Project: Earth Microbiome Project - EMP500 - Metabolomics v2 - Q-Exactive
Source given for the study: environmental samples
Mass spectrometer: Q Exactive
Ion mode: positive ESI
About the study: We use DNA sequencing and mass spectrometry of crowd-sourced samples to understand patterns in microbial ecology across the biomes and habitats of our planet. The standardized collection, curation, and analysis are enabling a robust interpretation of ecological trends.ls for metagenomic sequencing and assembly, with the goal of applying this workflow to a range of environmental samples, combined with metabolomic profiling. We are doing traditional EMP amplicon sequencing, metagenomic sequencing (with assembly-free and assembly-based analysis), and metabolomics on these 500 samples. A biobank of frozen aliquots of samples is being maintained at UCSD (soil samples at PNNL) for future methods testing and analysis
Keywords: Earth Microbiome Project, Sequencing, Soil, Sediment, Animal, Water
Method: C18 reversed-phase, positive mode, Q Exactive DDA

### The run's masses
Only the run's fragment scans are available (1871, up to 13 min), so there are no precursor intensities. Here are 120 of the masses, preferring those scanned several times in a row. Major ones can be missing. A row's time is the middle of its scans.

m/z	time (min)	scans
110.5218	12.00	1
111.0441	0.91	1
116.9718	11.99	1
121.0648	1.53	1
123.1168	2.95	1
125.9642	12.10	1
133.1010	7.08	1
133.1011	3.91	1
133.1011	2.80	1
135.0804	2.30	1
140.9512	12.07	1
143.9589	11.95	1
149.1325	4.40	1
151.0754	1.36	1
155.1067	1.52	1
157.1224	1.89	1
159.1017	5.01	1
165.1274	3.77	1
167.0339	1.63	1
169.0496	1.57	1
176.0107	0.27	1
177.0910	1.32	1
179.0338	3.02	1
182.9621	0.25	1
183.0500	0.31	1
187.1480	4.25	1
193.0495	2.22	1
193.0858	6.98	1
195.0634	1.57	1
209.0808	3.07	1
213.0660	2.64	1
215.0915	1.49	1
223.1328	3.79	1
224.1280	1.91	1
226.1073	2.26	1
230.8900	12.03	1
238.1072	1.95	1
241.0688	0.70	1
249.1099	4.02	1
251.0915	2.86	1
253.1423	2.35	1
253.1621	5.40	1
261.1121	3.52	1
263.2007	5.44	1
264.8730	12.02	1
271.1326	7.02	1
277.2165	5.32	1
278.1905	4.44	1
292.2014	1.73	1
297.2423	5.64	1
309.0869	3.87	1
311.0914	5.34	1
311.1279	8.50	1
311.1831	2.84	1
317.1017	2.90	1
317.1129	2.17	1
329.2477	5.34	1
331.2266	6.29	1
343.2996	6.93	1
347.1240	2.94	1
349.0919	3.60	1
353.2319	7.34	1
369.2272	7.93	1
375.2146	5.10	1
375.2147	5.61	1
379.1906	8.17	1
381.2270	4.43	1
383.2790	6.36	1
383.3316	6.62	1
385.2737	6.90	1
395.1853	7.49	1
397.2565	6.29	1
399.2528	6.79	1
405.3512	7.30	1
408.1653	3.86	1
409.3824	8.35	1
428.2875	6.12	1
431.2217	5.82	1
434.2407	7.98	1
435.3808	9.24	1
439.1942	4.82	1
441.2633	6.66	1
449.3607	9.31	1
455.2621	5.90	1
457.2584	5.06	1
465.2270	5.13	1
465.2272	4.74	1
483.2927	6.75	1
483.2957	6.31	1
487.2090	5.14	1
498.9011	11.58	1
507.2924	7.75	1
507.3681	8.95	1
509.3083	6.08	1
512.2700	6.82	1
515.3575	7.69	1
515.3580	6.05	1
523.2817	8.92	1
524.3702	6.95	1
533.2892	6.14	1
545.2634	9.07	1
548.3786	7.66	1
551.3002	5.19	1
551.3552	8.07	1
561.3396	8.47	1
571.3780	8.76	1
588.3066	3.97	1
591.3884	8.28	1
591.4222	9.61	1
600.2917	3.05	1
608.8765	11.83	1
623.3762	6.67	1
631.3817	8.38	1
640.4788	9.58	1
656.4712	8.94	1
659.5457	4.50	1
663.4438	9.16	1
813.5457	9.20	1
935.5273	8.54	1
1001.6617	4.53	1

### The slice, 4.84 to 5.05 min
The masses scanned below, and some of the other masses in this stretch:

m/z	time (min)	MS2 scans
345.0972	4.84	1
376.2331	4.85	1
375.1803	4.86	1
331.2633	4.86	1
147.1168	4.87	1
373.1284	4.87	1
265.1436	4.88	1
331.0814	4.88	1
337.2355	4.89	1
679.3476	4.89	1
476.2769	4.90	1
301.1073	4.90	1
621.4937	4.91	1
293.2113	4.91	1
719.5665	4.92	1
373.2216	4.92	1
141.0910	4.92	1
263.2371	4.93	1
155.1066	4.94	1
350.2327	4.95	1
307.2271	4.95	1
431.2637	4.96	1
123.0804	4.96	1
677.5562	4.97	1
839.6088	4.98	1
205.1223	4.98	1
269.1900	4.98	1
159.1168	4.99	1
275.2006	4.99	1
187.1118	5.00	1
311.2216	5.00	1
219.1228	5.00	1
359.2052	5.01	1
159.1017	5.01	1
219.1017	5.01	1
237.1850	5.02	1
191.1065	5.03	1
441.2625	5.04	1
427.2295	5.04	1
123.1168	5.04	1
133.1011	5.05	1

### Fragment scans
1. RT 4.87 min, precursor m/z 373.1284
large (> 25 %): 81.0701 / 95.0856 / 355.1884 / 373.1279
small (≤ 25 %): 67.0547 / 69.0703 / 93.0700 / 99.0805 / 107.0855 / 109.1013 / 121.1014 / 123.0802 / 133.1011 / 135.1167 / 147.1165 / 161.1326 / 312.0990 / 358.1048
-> Best ion formula, uncertain: C20H21O7+. Another ion of the same compound would help confirm this.
Annotated peaks:
  m/z 67.0547 C5H7+
  m/z 69.0703 C5H9+
  m/z 81.0701 C6H9+
  m/z 93.0700 C7H9+
  m/z 95.0856 C7H11+
  m/z 99.0805 C6H11O+
  m/z 107.0855 C8H11+
  m/z 109.1013 C8H13+
  m/z 123.0802 C8H11O+
  m/z 133.1011 C10H13+
  m/z 135.1167 C10H15+
  m/z 147.1165 C11H15+
  m/z 161.1326 C12H17+
  m/z 312.0990 C18H16O5+•
  m/z 358.1048 C19H18O7+•
  m/z 373.1279 precursor

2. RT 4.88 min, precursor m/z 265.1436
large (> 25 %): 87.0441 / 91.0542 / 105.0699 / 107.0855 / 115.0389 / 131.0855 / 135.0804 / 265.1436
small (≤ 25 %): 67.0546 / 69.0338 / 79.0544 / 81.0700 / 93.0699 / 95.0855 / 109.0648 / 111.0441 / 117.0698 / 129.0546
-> Ion formula C15H21O4+; adduct and structure open.
Annotated peaks:
  m/z 67.0546 C5H7+
  m/z 69.0338 C4H5O+
  m/z 79.0544 C6H7+
  m/z 81.0700 C6H9+
  m/z 87.0441 C4H7O2+
  m/z 91.0542 C7H7+
  m/z 93.0699 C7H9+
  m/z 95.0855 C7H11+
  m/z 105.0699 C8H9+
  m/z 107.0855 C8H11+
  m/z 109.0648 C7H9O+
  m/z 111.0441 C6H7O2+
  m/z 115.0389 C5H7O3+
  m/z 117.0698 C9H9+
  m/z 129.0546 C6H9O3+
  m/z 131.0855 C10H11+
  m/z 135.0804 C9H11O+
  m/z 265.1436 precursor

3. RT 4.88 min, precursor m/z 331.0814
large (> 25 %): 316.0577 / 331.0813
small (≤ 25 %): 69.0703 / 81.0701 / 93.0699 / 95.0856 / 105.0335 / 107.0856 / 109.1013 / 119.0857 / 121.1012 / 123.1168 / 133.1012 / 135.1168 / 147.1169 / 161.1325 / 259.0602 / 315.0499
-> Ion formula C17H15O7+; adduct and structure open.

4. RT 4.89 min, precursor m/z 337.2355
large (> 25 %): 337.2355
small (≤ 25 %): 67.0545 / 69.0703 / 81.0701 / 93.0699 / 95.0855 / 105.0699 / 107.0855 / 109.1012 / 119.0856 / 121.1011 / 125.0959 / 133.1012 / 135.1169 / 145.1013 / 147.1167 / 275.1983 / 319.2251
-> Best ion formula, uncertain: C18H34NaO4+. Another ion of the same compound would help confirm this.
Annotated peaks:
  m/z 67.0545 C5H7+
  m/z 69.0703 C5H9+
  m/z 81.0701 C6H9+
  m/z 93.0699 C7H9+
  m/z 95.0855 C7H11+
  m/z 105.0699 C8H9+
  m/z 107.0855 C8H11+
  m/z 109.1012 C8H13+
  m/z 119.0856 C9H11+
  m/z 125.0959 C8H13O+
  m/z 133.1012 C10H13+
  m/z 135.1169 C10H15+
  m/z 145.1013 C11H13+
  m/z 147.1167 C11H15+
  m/z 275.1983 C16H28NaO2+ (C2H6O2 lost)
  m/z 319.2251 C18H32NaO3+ (H2O lost)
  m/z 337.2355 precursor

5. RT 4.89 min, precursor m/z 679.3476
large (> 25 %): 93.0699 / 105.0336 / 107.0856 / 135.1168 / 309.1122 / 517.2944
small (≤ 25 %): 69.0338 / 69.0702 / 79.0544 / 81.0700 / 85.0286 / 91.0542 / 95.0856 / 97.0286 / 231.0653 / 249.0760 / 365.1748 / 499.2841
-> Ion formula C39H51O10+; adduct and structure open.
Annotated peaks:
  m/z 69.0338 C4H5O+
  m/z 69.0702 C5H9+
  m/z 79.0544 C6H7+
  m/z 81.0700 C6H9+
  m/z 85.0286 C4H5O2+
  m/z 91.0542 C7H7+
  m/z 93.0699 C7H9+
  m/z 95.0856 C7H11+
  m/z 97.0286 C5H5O2+
  m/z 105.0336 C7H5O+
  m/z 107.0856 C8H11+
  m/z 135.1168 C10H15+
  m/z 231.0653 C13H11O4+
  m/z 249.0760 C13H13O5+
  m/z 309.1122 C19H17O4+
  m/z 365.1748 C23H25O4+
  m/z 499.2841 C33H39O4+
  m/z 517.2944 C33H41O5+

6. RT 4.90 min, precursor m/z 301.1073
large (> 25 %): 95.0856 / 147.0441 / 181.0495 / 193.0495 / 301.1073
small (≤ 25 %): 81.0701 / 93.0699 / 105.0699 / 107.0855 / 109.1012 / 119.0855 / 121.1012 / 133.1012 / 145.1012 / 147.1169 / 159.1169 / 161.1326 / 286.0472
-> Best ion formula, uncertain: C17H17O5+.
Chance of each structure for C17H16O5 [M+H]+:
  0.19 Farrerol, Cc1c(O)c(C)c2c(c1O)C(=O)CC(c1ccc(O)cc1)O2
  0.03 2-(4-hydroxyphenyl)-6,8-dimethoxy-2,3-dihydrochromen-4-one, COc1cc(OC)c2c(c1)C(=O)CC(c1ccc(O)cc1)O2
  0.78 not listed
Annotated peaks:
  m/z 81.0701 C6H9+
  m/z 93.0699 C7H9+
  m/z 95.0856 C7H11+
  m/z 105.0699 C8H9+
  m/z 107.0855 C8H11+
  m/z 119.0855 C9H11+
  m/z 133.1012 C10H13+
  m/z 145.1012 C11H13+
  m/z 147.0441 C9H7O2+
  m/z 181.0495 C9H9O4+
  m/z 193.0495 C10H9O4+
  m/z 301.1073 precursor

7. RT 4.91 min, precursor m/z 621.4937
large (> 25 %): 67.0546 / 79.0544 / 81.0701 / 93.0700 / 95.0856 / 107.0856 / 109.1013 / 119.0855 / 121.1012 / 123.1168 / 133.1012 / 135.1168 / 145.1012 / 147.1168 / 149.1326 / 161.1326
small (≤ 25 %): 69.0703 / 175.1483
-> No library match. Tentative formulas, best first: C34H69O9+, score 0.85. The first would be C34H68O9 as [M+H]+. Assuming C34H69O9+: peaks explained: 175.1483 C13H19+, 161.1326 C12H17+, 149.1326 C11H17+, 147.1168 C11H15+, 145.1012 C11H13+, 135.1168 C10H15+, 133.1012 C10H13+, 123.1168 C9H15+, 119.0855 C9H11+, 109.1013 C8H13+, 107.0856 C8H11+, 95.0856 C7H11+, 93.0700 C7H9+, 81.0701 C6H9+, 79.0544 C6H7+, 69.0703 C5H9+, 67.0546 C5H7+.

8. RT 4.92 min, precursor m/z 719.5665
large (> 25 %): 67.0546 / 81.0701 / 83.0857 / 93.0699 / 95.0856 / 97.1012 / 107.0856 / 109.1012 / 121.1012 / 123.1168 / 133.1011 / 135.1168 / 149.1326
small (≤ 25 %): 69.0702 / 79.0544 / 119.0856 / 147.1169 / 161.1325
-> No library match. Tentative formulas, best first: C40H79O10+, score 0.86. The first would be C40H78O10 as [M+H]+. Assuming C40H79O10+: fragment formulas: 161.1325 C12H17+, 149.1326 C11H17+, 147.1169 C11H15+, 135.1168 C10H15+, 133.1011 C10H13+, 123.1168 C9H15+, 119.0856 C9H11+, 109.1012 C8H13+, 107.0856 C8H11+, 97.1012 C7H13+, 95.0856 C7H11+, 93.0699 C7H9+, 83.0857 C6H11+, 81.0701 C6H9+, 79.0544 C6H7+, 69.0702 C5H9+, 67.0546 C5H7+.

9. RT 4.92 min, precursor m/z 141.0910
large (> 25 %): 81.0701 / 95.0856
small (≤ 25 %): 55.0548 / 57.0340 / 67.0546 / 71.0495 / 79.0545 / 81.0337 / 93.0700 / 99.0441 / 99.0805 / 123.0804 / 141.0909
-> Ion formula C8H13O2+; adduct and structure open.
Annotated peaks:
  m/z 55.0548 C4H7+ (C4H6O2 lost)
  m/z 67.0546 C5H7+ (C3H6O2 lost)
  m/z 79.0545 C6H7+ (C2H6O2 lost)
  m/z 81.0337 C5H5O+ (C3H8O lost)
  m/z 81.0701 C6H9+ (C2H4O2 lost)
  m/z 93.0700 C7H9+ (CH4O2 lost)
  m/z 95.0856 C7H11+ (CH2O2 lost)
  m/z 123.0804 C8H11O+ (H2O lost)
  m/z 141.0909 precursor

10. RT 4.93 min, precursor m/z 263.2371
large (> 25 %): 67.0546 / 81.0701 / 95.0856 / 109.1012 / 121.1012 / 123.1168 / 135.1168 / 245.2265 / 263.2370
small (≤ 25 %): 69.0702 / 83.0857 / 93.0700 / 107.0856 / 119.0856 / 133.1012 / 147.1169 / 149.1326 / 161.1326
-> Ion formula C18H31O+; adduct and structure open. Class: Fatty Acyls.
Annotated peaks:
  m/z 67.0546 C5H7+
  m/z 69.0702 C5H9+
  m/z 81.0701 C6H9+
  m/z 83.0857 C6H11+
  m/z 93.0700 C7H9+
  m/z 95.0856 C7H11+
  m/z 107.0856 C8H11+
  m/z 109.1012 C8H13+
  m/z 119.0856 C9H11+
  m/z 123.1168 C9H15+
  m/z 133.1012 C10H13+
  m/z 135.1168 C10H15+
  m/z 147.1169 C11H15+
  m/z 149.1326 C11H17+
  m/z 161.1326 C12H17+
  m/z 245.2265 C18H29+ (H2O lost)
  m/z 263.2370 precursor

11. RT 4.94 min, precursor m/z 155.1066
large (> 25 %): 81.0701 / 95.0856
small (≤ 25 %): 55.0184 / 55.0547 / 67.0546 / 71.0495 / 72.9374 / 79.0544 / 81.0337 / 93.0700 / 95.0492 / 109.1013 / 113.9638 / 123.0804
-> Ion formula C9H15O2+; adduct and structure open.
Annotated peaks:
  m/z 67.0546 C5H7+ (C4H8O2 lost)
  m/z 71.0495 C4H7O+ (C5H8O lost)
  m/z 79.0544 C6H7+ (C3H8O2 lost)
  m/z 81.0701 C6H9+ (C3H6O2 lost)
  m/z 93.0700 C7H9+ (C2H6O2 lost)
  m/z 95.0856 C7H11+ (C2H4O2 lost)
  m/z 123.0804 C8H11O+ (CH4O lost)

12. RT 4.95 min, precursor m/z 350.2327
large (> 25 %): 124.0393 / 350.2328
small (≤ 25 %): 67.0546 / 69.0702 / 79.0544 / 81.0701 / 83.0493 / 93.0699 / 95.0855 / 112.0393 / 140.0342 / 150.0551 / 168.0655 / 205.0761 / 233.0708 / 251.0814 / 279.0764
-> Best ion formula, uncertain: C20H32NO4+.
Chance of each structure for C20H31NO4 [M+H]+:
  0.08 CC1=CC(=O)N(CCC(C)(C)OOC23CC(CCC2C)C3(C)C)C1=O
  0.05 CC1=CC(=O)N(CCC(C)(C)OOC2(C)CCC3CC2C3(C)C)C1=O
  0.87 not listed
Annotated peaks:
  m/z 124.0393 C6H6NO2+
  m/z 350.2328 precursor

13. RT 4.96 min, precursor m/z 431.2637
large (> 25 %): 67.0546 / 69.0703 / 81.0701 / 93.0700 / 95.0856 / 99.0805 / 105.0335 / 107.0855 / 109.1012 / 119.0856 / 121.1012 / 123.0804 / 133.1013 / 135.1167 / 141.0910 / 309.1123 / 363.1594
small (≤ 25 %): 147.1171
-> Likely formula C22H38O8 ([M+H]+, ion C22H39O8+).
Annotated peaks:
  m/z 67.0546 C5H7+
  m/z 69.0703 C5H9+
  m/z 81.0701 C6H9+
  m/z 93.0700 C7H9+
  m/z 95.0856 C7H11+
  m/z 99.0805 C6H11O+
  m/z 105.0335 C7H5O+
  m/z 107.0855 C8H11+
  m/z 109.1012 C8H13+
  m/z 119.0856 C9H11+
  m/z 123.0804 C8H11O+
  m/z 133.1013 C10H13+
  m/z 135.1167 C10H15+
  m/z 141.0910 C8H13O2+
  m/z 147.1171 C11H15+

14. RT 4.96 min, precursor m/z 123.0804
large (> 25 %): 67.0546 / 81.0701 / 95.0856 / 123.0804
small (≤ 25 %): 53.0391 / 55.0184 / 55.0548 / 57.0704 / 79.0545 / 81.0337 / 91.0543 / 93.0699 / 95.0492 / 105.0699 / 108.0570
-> Ion formula C8H11O+; adduct and structure open. Class: Phenols.
Annotated peaks:
  m/z 55.0548 C4H7+ (C4H4O lost)
  m/z 67.0546 C5H7+ (C3H4O lost)
  m/z 79.0545 C6H7+ (C2H4O lost)
  m/z 81.0337 C5H5O+ (C3H6 lost)
  m/z 81.0701 C6H9+ (C2H2O lost)
  m/z 93.0699 C7H9+ (CH2O lost)
  m/z 95.0492 C6H7O+ (C2H4 lost)
  m/z 95.0856 C7H11+ (CO lost)
  m/z 105.0699 C8H9+ (H2O lost)
  m/z 123.0804 precursor

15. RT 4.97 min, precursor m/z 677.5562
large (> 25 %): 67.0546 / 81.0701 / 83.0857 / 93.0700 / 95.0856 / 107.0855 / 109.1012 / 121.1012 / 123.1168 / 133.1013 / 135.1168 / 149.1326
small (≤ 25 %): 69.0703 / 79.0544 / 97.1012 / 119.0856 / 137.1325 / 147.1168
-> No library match. Tentative formulas, best first: C38H77O9+, score 0.87. The first would be C38H76O9 as [M+H]+. Assuming C38H77O9+: peaks explained: 149.1326 C11H17+, 147.1168 C11H15+, 137.1325 C10H17+, 135.1168 C10H15+, 133.1013 C10H13+, 123.1168 C9H15+, 119.0856 C9H11+, 109.1012 C8H13+, 107.0855 C8H11+, 97.1012 C7H13+, 95.0856 C7H11+, 93.0700 C7H9+, 83.0857 C6H11+, 81.0701 C6H9+, 79.0544 C6H7+, 69.0703 C5H9+, 67.0546 C5H7+.

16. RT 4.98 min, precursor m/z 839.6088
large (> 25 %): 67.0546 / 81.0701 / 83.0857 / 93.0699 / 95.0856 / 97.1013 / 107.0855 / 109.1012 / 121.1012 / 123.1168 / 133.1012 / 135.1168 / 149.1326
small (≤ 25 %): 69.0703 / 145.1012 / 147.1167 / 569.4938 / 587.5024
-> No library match. No formula scored well. By mass alone: 149.1326 C11H17+, 147.1167 C11H15+, 145.1012 C11H13+, 135.1168 C10H15+, 133.1012 C10H13+, 123.1168 C9H15+, 109.1012 C8H13+, 107.0855 C8H11+, 97.1013 C7H13+, 95.0856 C7H11+, 93.0699 C7H9+, 83.0857 C6H11+, 81.0701 C6H9+, 69.0703 C5H9+, 67.0546 C5H7+.

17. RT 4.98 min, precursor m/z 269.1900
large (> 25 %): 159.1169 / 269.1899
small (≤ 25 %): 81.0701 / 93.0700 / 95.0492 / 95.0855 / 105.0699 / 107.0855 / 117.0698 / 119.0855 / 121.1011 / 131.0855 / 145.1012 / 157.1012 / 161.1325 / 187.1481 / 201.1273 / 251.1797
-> Ion formula C19H25O+; adduct and structure open. Class: Steroids and steroid derivatives.
Annotated peaks:
  m/z 81.0701 C6H9+
  m/z 93.0700 C7H9+
  m/z 95.0492 C6H7O+
  m/z 95.0855 C7H11+
  m/z 105.0699 C8H9+
  m/z 107.0855 C8H11+
  m/z 117.0698 C9H9+
  m/z 119.0855 C9H11+
  m/z 131.0855 C10H11+
  m/z 145.1012 C11H13+
  m/z 157.1012 C12H13+
  m/z 159.1169 C12H15+
  m/z 161.1325 C12H17+
  m/z 187.1481 C14H19+ (C5H6O lost)
  m/z 201.1273 C14H17O+ (C5H8 lost)
  m/z 251.1797 C19H23+ (H2O lost)
  m/z 269.1899 precursor

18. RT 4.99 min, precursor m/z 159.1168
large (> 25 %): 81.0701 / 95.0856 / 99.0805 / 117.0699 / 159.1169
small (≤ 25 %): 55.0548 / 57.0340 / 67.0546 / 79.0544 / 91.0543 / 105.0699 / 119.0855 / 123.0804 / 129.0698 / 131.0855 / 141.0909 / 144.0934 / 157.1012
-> Ion formula C12H15+; adduct and structure open.
Annotated peaks:
  m/z 55.0548 C4H7+
  m/z 67.0546 C5H7+ (C7H8 lost)
  m/z 79.0544 C6H7+ (C6H8 lost)
  m/z 81.0701 C6H9+ (C6H6 lost)
  m/z 95.0856 C7H11+ (C5H4 lost)
  m/z 105.0699 C8H9+ (C4H6 lost)
  m/z 117.0699 C9H9+ (C3H6 lost)
  m/z 131.0855 C10H11+ (C2H4 lost)
  m/z 144.0934 C11H12+•
  m/z 159.1169 precursor

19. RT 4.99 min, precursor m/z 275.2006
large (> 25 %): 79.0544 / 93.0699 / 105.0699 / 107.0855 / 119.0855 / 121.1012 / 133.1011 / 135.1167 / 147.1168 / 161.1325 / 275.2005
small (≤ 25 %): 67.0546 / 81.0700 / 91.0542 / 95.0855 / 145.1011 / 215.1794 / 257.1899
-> Ion formula C18H27O2+; adduct and structure open. Class: Fatty Acyls.
Annotated peaks:
  m/z 67.0546 C5H7+
  m/z 79.0544 C6H7+
  m/z 81.0700 C6H9+
  m/z 91.0542 C7H7+
  m/z 93.0699 C7H9+
  m/z 95.0855 C7H11+
  m/z 105.0699 C8H9+
  m/z 107.0855 C8H11+
  m/z 119.0855 C9H11+
  m/z 133.1011 C10H13+
  m/z 135.1167 C10H15+
  m/z 145.1011 C11H13+
  m/z 147.1168 C11H15+
  m/z 161.1325 C12H17+
  m/z 215.1794 C16H23+ (C2H4O2 lost)
  m/z 257.1899 C18H25O+ (H2O lost)
  m/z 275.2005 precursor

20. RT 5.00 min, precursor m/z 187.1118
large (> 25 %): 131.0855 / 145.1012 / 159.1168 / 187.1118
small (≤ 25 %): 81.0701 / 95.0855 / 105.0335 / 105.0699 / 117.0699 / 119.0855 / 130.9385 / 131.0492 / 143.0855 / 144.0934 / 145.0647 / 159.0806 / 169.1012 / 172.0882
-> Ion formula C13H15O+; adduct and structure open.
Annotated peaks:
  m/z 81.0701 C6H9+
  m/z 95.0855 C7H11+ (C6H4O lost)
  m/z 105.0335 C7H5O+ (C6H10 lost)
  m/z 105.0699 C8H9+ (C5H6O lost)
  m/z 117.0699 C9H9+ (C4H6O lost)
  m/z 119.0855 C9H11+ (C4H4O lost)
  m/z 131.0492 C9H7O+ (C4H8 lost)
  m/z 131.0855 C10H11+ (C3H4O lost)
  m/z 143.0855 C11H11+ (C2H4O lost)
  m/z 144.0934 C11H12+•
  m/z 145.0647 C10H9O+ (C3H6 lost)
  m/z 145.1012 C11H13+ (C2H2O lost)
  m/z 159.0806 C11H11O+ (C2H4 lost)
  m/z 159.1168 C12H15+ (CO lost)
  m/z 169.1012 C13H13+ (H2O lost)
  m/z 172.0882 C12H12O+•
  m/z 187.1118 precursor

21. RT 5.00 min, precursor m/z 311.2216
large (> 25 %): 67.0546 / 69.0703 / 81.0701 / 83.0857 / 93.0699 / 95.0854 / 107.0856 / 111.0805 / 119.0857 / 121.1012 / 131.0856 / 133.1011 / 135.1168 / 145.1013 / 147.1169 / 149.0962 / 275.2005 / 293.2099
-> Ion formula C18H31O4+; adduct and structure open. Class: Fatty Acyls.
Annotated peaks:
  m/z 67.0546 C5H7+
  m/z 69.0703 C5H9+
  m/z 81.0701 C6H9+
  m/z 83.0857 C6H11+
  m/z 93.0699 C7H9+
  m/z 95.0854 C7H11+
  m/z 107.0856 C8H11+
  m/z 111.0805 C7H11O+
  m/z 119.0857 C9H11+
  m/z 131.0856 C10H11+
  m/z 133.1011 C10H13+
  m/z 135.1168 C10H15+
  m/z 145.1013 C11H13+
  m/z 147.1169 C11H15+
  m/z 149.0962 C10H13O+
  m/z 275.2005 C18H27O2+ (2 H2O lost)

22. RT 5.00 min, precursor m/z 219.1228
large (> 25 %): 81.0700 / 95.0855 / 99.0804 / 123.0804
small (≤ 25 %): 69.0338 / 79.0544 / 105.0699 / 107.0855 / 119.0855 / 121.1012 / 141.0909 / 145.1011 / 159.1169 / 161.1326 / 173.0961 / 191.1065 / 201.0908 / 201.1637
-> Likely formula C10H18O5 ([M+H]+, ion C10H19O5+).
Chance of each structure for C10H18O5 [M+H]+:
  0.09 5-acetyloxy-3-hydroxyoctanoic acid, CCCC(CC(O)CC(=O)O)OC(C)=O
  0.06 8-acetyloxy-3-hydroxyoctanoic acid, CC(=O)OCCCCCC(O)CC(=O)O
  0.85 not listed
Annotated peaks:
  m/z 69.0338 C4H5O+
  m/z 79.0544 C6H7+
  m/z 81.0700 C6H9+
  m/z 95.0855 C7H11+
  m/z 99.0804 C6H11O+
  m/z 105.0699 C8H9+
  m/z 107.0855 C8H11+
  m/z 119.0855 C9H11+
  m/z 123.0804 C8H11O+
  m/z 141.0909 C8H13O2+ (C2H6O3 lost)

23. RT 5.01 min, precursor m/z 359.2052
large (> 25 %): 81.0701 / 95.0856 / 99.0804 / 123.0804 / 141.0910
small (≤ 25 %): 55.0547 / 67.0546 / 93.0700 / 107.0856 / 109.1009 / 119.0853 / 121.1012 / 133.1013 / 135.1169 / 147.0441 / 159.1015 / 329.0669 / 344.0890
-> Ion formula C18H31O7+; adduct and structure open.
Annotated peaks:
  m/z 55.0547 C4H7+
  m/z 67.0546 C5H7+
  m/z 81.0701 C6H9+
  m/z 93.0700 C7H9+
  m/z 95.0856 C7H11+
  m/z 99.0804 C6H11O+
  m/z 107.0856 C8H11+
  m/z 109.1009 C8H13+
  m/z 119.0853 C9H11+
  m/z 123.0804 C8H11O+
  m/z 133.1013 C10H13+
  m/z 135.1169 C10H15+
  m/z 141.0910 C8H13O2+
  m/z 147.0441 C9H7O2+
  m/z 159.1015 C8H15O3+

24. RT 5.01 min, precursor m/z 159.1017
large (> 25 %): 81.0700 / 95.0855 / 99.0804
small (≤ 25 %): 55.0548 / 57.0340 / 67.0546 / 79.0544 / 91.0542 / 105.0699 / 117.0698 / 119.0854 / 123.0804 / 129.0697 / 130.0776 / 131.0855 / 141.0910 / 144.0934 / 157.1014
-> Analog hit: FA 12:1;O | [M+H]+ | delta -56.0626 | -C4H8. Formula C8H14O3, [M+H]+. The scaffold is a hypothesis.
Annotated peaks:
  m/z 55.0548 C4H7+
  m/z 57.0340 C3H5O+
  m/z 67.0546 C5H7+ (C3H8O3 lost)
  m/z 79.0544 C6H7+
  m/z 81.0700 C6H9+ (C2H6O3 lost)
  m/z 91.0542 C7H7+
  m/z 95.0855 C7H11+ (CH2O2 + H2O lost)
  m/z 99.0804 C6H11O+ (C2H4O2 lost)
  m/z 105.0699 C8H9+ (3 H2O lost)
  m/z 123.0804 C8H11O+ (2 H2O lost)
  m/z 141.0910 C8H13O2+ (H2O lost)

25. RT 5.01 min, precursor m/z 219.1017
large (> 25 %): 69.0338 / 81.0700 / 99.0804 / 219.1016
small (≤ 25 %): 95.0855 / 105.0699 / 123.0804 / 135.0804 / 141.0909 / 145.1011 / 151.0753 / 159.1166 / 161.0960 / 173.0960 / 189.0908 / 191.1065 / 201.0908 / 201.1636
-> Ion formula C13H15O3+; adduct and structure open.
Annotated peaks:
  m/z 69.0338 C4H5O+
  m/z 81.0700 C6H9+
  m/z 95.0855 C7H11+
  m/z 99.0804 C6H11O+
  m/z 105.0699 C8H9+
  m/z 123.0804 C8H11O+ (C5H4O2 lost)
  m/z 135.0804 C9H11O+ (C4H4O2 lost)
  m/z 145.1011 C11H13+ (C2H2O3 lost)
  m/z 151.0753 C9H11O2+ (C4H4O lost)
  m/z 161.0960 C11H13O+ (C2H2O2 lost)
  m/z 173.0960 C12H13O+ (CH2O2 lost)
  m/z 189.0908 C12H13O2+ (CH2O lost)
  m/z 191.1065 C12H15O2+ (CO lost)
  m/z 201.0908 C13H13O2+ (H2O lost)
  m/z 219.1016 precursor

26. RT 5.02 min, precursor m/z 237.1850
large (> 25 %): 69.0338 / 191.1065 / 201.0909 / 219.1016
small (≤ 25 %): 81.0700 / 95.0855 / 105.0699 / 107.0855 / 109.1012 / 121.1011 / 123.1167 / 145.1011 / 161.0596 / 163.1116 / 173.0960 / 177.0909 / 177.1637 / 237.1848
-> Ion formula C15H25O2+; adduct and structure open. Some main peaks are unassigned, so the spectrum may be mixed.

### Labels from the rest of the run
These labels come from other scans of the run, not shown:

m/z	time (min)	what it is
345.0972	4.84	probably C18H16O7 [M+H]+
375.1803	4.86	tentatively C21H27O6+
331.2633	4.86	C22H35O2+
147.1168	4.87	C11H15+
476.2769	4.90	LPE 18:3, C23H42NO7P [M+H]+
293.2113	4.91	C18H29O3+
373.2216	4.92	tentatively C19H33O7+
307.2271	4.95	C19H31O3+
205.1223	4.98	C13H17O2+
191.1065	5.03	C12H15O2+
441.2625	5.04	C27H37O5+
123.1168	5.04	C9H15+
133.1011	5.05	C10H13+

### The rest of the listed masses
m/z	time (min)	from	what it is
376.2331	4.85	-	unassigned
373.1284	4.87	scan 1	tentatively C20H21O7+
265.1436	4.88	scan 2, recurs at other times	C15H21O4+ (perhaps background, or a peak's tail)
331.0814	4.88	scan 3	probably C17H15O7+
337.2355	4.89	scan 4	tentatively C18H34NaO4+
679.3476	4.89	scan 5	C39H51O10+
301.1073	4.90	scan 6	tentatively C17H17O5+
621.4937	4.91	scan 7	unassigned
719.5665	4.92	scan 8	unassigned
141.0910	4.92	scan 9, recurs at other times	C8H13O2+ (perhaps background, or a peak's tail)
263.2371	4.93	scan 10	C18H31O+
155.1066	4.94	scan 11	C9H15O2+
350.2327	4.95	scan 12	tentatively C20H32NO4+
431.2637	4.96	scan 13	probably C22H38O8 [M+H]+
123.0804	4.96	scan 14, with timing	probably [M+H-2H2O]+ of the molecule that gives 159.1017 (C8H14O3)
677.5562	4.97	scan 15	unassigned
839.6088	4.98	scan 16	unassigned
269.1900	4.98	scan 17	C19H25O+
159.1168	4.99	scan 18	C12H15+
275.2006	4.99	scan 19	C18H27O2+
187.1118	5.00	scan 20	C13H15O+
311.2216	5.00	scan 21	C18H31O4+
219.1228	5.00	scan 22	probably C10H18O5 [M+H]+
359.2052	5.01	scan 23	C18H31O7+
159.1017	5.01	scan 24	probably C8H14O3 [M+H]+
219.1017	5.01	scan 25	C13H15O3+
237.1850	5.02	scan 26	probably C15H25O2+ (the spectrum may be mixed)
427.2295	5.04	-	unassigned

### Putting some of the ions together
- At 5.01 min, 2 masses probably come from one molecule, C8H14O3: 159.1017 [M+H]+ and 123.0804 [M+H-2H2O]+.